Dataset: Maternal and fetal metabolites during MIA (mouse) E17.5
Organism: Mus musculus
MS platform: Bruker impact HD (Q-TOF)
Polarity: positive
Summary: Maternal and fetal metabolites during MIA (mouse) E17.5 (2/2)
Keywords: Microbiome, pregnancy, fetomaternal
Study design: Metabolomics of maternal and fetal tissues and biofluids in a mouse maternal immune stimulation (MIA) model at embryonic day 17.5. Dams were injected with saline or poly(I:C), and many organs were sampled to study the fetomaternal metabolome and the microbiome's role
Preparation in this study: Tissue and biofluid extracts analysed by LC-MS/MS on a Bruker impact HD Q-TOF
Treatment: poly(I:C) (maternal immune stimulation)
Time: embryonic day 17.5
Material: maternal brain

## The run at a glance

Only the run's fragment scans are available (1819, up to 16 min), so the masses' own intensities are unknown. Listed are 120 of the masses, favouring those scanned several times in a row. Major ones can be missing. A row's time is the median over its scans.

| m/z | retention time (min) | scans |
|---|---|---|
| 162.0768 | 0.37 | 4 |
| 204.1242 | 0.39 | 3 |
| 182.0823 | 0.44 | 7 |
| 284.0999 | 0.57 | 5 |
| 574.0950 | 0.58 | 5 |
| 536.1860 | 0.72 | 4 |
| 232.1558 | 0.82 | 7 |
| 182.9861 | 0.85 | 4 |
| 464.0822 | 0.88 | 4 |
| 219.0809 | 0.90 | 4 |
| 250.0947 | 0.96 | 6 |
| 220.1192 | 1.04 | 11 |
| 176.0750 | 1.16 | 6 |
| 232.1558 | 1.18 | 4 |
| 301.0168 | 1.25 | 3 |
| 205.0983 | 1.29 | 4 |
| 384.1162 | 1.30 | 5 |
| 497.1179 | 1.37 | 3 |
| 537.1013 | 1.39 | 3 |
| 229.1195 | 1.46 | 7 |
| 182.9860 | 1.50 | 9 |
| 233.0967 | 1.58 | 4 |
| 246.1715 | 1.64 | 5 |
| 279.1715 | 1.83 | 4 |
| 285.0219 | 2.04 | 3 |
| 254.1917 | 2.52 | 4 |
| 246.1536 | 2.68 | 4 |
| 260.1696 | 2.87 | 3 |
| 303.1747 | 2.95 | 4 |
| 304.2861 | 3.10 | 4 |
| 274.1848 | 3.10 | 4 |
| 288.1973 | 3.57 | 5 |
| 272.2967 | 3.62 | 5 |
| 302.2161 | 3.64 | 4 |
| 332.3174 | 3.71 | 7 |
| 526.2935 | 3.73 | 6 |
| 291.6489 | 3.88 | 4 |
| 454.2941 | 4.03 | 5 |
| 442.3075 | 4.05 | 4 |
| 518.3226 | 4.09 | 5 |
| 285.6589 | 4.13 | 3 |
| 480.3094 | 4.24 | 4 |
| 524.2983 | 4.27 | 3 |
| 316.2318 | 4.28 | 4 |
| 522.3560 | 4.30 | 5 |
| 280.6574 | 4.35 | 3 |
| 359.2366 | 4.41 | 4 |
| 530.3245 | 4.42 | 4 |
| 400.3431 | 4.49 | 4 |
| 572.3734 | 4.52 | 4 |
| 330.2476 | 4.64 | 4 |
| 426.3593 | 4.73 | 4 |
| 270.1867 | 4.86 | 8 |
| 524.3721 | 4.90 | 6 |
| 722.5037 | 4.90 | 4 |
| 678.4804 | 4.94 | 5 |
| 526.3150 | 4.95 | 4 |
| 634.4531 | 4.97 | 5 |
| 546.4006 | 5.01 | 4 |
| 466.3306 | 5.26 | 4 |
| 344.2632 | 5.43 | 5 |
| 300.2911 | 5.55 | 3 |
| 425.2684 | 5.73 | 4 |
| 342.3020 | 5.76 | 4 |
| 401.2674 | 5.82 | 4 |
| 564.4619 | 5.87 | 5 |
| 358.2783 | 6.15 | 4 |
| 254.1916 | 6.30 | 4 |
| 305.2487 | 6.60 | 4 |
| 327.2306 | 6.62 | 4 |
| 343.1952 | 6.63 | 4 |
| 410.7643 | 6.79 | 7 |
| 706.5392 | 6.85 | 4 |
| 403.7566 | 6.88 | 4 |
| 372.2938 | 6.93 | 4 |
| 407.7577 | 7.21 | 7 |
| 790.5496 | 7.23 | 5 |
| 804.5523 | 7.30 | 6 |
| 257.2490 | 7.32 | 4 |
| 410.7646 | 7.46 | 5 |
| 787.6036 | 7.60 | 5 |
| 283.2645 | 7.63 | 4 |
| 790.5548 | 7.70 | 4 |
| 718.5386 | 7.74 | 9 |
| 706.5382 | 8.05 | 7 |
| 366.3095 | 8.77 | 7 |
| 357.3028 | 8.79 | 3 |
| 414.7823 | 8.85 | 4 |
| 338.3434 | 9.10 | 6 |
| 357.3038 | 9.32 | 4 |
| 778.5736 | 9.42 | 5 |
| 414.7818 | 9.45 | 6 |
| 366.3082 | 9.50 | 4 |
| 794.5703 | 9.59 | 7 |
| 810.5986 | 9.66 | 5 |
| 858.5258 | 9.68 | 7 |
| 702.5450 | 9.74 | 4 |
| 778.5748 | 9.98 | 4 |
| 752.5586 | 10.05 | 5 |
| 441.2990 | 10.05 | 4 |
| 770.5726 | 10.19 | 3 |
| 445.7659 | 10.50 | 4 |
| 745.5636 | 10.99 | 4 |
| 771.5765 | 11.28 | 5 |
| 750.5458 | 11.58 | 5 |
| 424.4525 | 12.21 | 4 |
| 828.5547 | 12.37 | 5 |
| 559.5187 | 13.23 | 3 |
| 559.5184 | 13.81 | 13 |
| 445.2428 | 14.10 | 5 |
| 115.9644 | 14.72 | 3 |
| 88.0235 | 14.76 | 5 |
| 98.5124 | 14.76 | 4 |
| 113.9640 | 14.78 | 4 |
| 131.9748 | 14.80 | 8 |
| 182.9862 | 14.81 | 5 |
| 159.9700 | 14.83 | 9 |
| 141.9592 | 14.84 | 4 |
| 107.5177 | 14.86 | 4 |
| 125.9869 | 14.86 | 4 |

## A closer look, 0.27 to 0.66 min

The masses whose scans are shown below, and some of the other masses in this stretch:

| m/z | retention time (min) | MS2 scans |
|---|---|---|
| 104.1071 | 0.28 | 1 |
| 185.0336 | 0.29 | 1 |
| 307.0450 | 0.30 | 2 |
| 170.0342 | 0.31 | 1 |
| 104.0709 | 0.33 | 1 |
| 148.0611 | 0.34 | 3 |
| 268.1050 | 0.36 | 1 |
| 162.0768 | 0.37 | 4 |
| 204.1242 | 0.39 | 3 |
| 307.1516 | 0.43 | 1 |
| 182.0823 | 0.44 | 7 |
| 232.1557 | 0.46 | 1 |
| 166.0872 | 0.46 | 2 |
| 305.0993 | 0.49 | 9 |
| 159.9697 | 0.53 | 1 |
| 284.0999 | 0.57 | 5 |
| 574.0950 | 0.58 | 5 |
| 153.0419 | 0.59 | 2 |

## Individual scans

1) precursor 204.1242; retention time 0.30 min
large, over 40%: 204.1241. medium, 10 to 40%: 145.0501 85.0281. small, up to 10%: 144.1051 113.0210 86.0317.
Composition C9H18NO4+; not identified further.
Peaks:
m/z 204.1241 C9H18NO4+ precursor
m/z 145.0501 C6H9O4+
m/z 85.0281 C4H5O2+

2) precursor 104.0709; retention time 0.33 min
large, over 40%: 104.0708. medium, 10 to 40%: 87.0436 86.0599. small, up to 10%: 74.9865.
Likely formula C4H9NO2 ([M+H]+, ion C4H10NO2+).
Peaks:
m/z 104.0708 C4H10NO2+ precursor
m/z 87.0436 C4H7O2+
m/z 86.0599 C4H8NO+
Structure candidates, most likely first:
gamma-Aminobutyric acid, NCCCC(=O)O as [M+H]+: 0.47
HBA, CC(O)CC(N)=O as [M+H]+: 0.16
gamma-Butyrolactone, O=C1CCCO1 as [M+NH4]+: 0.09
other: 0.28

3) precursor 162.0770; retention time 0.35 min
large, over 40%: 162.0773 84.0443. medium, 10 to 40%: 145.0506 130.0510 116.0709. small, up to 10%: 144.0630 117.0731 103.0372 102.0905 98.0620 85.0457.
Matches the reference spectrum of Glutamic acid gamma methyl ester. Formula C6H11NO4, ion [M+H]+, structure COC(=O)CCC(N)C(=O)O.
Peaks:
m/z 162.0773 C6H12NO4+ precursor
m/z 145.0506 C6H9O4+
m/z 130.0510 C5H8NO3+
m/z 116.0709 C5H10NO2+
m/z 84.0443 C4H6NO+

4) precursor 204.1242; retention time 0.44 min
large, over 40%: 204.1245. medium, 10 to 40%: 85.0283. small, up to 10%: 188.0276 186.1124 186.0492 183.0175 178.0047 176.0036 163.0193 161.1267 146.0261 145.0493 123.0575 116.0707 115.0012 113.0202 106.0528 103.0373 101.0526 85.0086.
Ion formula probably C9H18NO4+.

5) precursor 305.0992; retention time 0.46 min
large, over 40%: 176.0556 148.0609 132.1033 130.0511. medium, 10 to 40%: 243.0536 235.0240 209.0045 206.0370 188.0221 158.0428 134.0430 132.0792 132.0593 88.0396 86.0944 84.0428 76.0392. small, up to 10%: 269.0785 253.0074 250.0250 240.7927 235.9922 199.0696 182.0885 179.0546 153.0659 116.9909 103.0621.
Composition C11H17N2O8+; not identified further.

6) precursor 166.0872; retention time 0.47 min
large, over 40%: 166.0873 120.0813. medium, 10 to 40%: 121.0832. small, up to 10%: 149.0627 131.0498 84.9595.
Tentatively Phenylalanine, NC(Cc1ccccc1)C(=O)O (C9H11NO2, [M+H]+). A better scan would help confirm this.
Peaks:
m/z 166.0873 C9H12NO2+ precursor
m/z 131.0498 C9H7O+
m/z 120.0813 C8H10N+
Structure candidates for C9H11NO2 [M+H]+, most likely first:
Phenylalanine, NC(Cc1ccccc1)C(=O)O: 0.56
other: 0.44

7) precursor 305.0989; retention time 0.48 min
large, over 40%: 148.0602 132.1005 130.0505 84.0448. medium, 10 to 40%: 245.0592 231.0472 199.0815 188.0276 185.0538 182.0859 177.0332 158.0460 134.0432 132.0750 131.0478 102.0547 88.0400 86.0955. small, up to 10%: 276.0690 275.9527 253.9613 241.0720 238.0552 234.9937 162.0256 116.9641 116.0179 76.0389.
Tentatively spaglumic acid, CC(=O)NC(CC(=O)O)C(=O)NC(CCC(=O)O)C(=O)O or a related isomer (C11H16N2O8, [M+H]+).
Peaks:
m/z 238.0552 C7H12NO8+
m/z 148.0602 C5H10NO4+
m/z 130.0505 C5H8NO3+
m/z 102.0547 C4H8NO2+
m/z 88.0400 C3H6NO2+
m/z 86.0955 C5H12N+
m/z 84.0448 C4H6NO+
m/z 76.0389 C2H6NO2+
Structure candidates for C11H16N2O8 [M+H]+, most likely first:
spaglumic acid, CC(=O)NC(CC(=O)O)C(=O)NC(CCC(=O)O)C(=O)O: 0.21
CC(=O)NC(CC(=O)NC(CCC(=O)O)C(=O)O)C(=O)O: 0.13
CC(=O)OC(=O)C(N)CCC(=O)OC(=O)C(N)CC(=O)O: 0.04
other: 0.62

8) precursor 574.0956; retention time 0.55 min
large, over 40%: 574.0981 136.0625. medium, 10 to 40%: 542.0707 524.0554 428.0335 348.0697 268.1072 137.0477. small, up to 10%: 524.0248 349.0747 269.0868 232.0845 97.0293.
Tentatively COC1OC(COP(=O)(O)OP(=O)(O)OCC2OC(n3cnc4c(N)ncnc43)C(O)C2O)C(O)C1O or a related isomer (C16H25N5O14P2, [M+H]+). Likely class: Purine nucleotides.
Peaks:
m/z 574.0981 C16H26N5O14P2+ precursor
m/z 542.0707 C15H22N5O13P2+
m/z 524.0554 C15H20N5O12P2+
m/z 97.0293 C5H5O2+

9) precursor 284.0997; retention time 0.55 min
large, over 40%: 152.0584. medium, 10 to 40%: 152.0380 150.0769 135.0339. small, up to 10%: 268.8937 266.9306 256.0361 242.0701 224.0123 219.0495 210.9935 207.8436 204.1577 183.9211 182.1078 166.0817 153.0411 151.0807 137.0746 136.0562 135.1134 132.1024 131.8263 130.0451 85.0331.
Likely formula C10H13N5O5 ([M+H]+, ion C10H14N5O5+). Likely class: Purine nucleosides.
Peaks:
m/z 152.0584 C7H8N2O2+•

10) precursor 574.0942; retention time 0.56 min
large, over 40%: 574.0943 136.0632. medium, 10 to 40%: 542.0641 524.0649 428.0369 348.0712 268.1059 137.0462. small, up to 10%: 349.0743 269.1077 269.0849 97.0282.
Likely formula C16H25N5O14P2 ([M+H]+, ion C16H26N5O14P2+). Likely class: Purine nucleotides. A better scan would help confirm this.
Peaks:
m/z 574.0943 C16H26N5O14P2+ precursor
m/z 428.0369 C10H16N5O10P2+
m/z 137.0462 C5H5N4O+
m/z 97.0282 C5H5O2+

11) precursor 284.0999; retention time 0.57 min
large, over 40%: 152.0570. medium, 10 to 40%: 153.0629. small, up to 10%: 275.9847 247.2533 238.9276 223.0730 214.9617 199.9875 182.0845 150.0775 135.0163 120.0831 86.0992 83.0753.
Likely formula C10H13N5O5 ([M+H]+, ion C10H14N5O5+). A better scan would help confirm this.
Peaks:
m/z 152.0570 C5H6N5O+
m/z 150.0775 C6H8N5+

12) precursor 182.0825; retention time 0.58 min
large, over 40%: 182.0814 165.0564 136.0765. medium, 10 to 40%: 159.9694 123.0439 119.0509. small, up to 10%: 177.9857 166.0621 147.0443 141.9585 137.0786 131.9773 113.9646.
Composition C9H12NO3+; not identified further. A better scan would help confirm this.

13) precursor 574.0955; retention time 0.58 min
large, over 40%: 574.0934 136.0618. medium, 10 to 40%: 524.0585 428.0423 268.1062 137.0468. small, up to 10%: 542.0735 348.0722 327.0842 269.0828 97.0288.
Likely formula C16H25N5O14P2 ([M+H]+, ion C16H26N5O14P2+). Likely class: Purine nucleotides.
Peaks:
m/z 574.0934 C16H26N5O14P2+ precursor
m/z 524.0585 C15H20N5O12P2+
m/z 136.0618 C5H6N5+
m/z 97.0288 C5H5O2+
Structure candidates for C16H25N5O14P2 [M+H]+, most likely first:
CC1OC(OP(=O)(O)OP(=O)(O)OCC2OC(n3cnc4c(N)ncnc43)C(O)C2O)C(O)C(O)C1O: 0.17
CC(OP(=O)(OCC1OC(n2cnc3c(N)ncnc32)C(O)C1O)OP(=O)(O)O)C(O)C(O)C(O)C=O: 0.04
other: 0.79

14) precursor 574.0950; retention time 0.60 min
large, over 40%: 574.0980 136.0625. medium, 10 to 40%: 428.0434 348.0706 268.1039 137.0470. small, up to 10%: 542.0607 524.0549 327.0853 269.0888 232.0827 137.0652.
Likely formula C16H25N5O14P2 ([M+H]+, ion C16H26N5O14P2+). Likely class: Purine nucleotides. A better scan would help confirm this.
Peaks:
m/z 574.0980 C16H26N5O14P2+ precursor
m/z 524.0549 C15H20N5O12P2+

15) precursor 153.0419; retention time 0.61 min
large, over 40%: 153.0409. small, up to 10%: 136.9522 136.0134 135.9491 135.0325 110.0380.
Likely formula C5H4N4O2 ([M+H]+, ion C5H5N4O2+).

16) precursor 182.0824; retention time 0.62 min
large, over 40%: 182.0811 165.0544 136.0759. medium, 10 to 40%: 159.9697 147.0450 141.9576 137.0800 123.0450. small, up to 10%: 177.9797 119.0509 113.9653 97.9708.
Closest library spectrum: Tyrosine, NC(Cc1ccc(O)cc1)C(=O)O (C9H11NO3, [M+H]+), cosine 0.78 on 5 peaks; too weak to name it. Candidate ion formulas, none certain: C9H12NO3+, score 0.84. Top candidate: [M+H]+ of C9H11NO3. Assuming C9H12NO3+: peaks explained: 165.0544 C9H9O3+, 147.0450 C9H7O2+, 136.0759 C8H10NO+, 123.0450 C7H7O2+. Neutral losses: NH3 to 165.0544, H2O + NH3 to 147.0450, CH2O2 to 136.0759.

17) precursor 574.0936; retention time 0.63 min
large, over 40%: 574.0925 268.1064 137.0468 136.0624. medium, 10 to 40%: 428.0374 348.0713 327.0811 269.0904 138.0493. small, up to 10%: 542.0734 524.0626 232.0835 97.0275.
Likely formula C16H25N5O14P2 ([M+H]+, ion C16H26N5O14P2+). Likely class: Purine nucleotides.
Peaks:
m/z 574.0925 C16H26N5O14P2+ precursor
m/z 428.0374 C10H16N5O10P2+
m/z 97.0275 C5H5O2+

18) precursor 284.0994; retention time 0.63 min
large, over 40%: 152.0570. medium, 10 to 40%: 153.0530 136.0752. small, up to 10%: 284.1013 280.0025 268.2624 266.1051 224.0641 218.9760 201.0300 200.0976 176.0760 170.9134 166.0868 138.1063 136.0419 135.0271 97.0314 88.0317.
Likely formula C10H13N5O5 ([M+H]+, ion C10H14N5O5+).
Peaks:
m/z 284.1013 C10H14N5O5+ precursor
m/z 153.0530 C6H7N3O2+•
m/z 152.0570 C5H6N5O+
m/z 136.0752 C8H10NO+

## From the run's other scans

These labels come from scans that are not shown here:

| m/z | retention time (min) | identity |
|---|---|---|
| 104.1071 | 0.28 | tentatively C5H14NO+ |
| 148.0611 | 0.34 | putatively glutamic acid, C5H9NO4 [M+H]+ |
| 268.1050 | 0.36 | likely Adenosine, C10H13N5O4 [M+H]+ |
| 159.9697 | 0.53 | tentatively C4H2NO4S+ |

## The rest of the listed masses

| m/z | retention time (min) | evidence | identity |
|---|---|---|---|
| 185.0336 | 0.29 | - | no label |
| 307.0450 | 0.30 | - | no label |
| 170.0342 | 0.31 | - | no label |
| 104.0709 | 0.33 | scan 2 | probably C4H9NO2 [M+H]+ |
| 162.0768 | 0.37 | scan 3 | putatively Glutamic acid gamma methyl ester, C6H11NO4 [M+H]+ |
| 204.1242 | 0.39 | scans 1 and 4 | C9H18NO4+ |
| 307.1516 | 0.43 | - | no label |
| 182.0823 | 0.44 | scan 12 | probably C9H12NO3+ |
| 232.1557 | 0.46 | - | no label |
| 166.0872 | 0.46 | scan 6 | tentatively Phenylalanine, C9H11NO2 [M+H]+ |
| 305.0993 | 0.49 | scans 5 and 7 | tentatively spaglumic acid or an isomer, C11H16N2O8 [M+H]+ |
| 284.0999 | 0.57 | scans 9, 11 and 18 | probably C10H13N5O5 [M+H]+ |
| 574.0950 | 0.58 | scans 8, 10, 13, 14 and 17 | tentatively COC1OC(COP(=O)(O)OP(=O)(O)OCC2OC(n3cnc4c(N)ncnc43)C(O)C2O)C(O)C1O or an isomer, C16H25N5O14P2 [M+H]+ |
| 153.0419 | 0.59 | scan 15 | probably C5H4N4O2 [M+H]+ |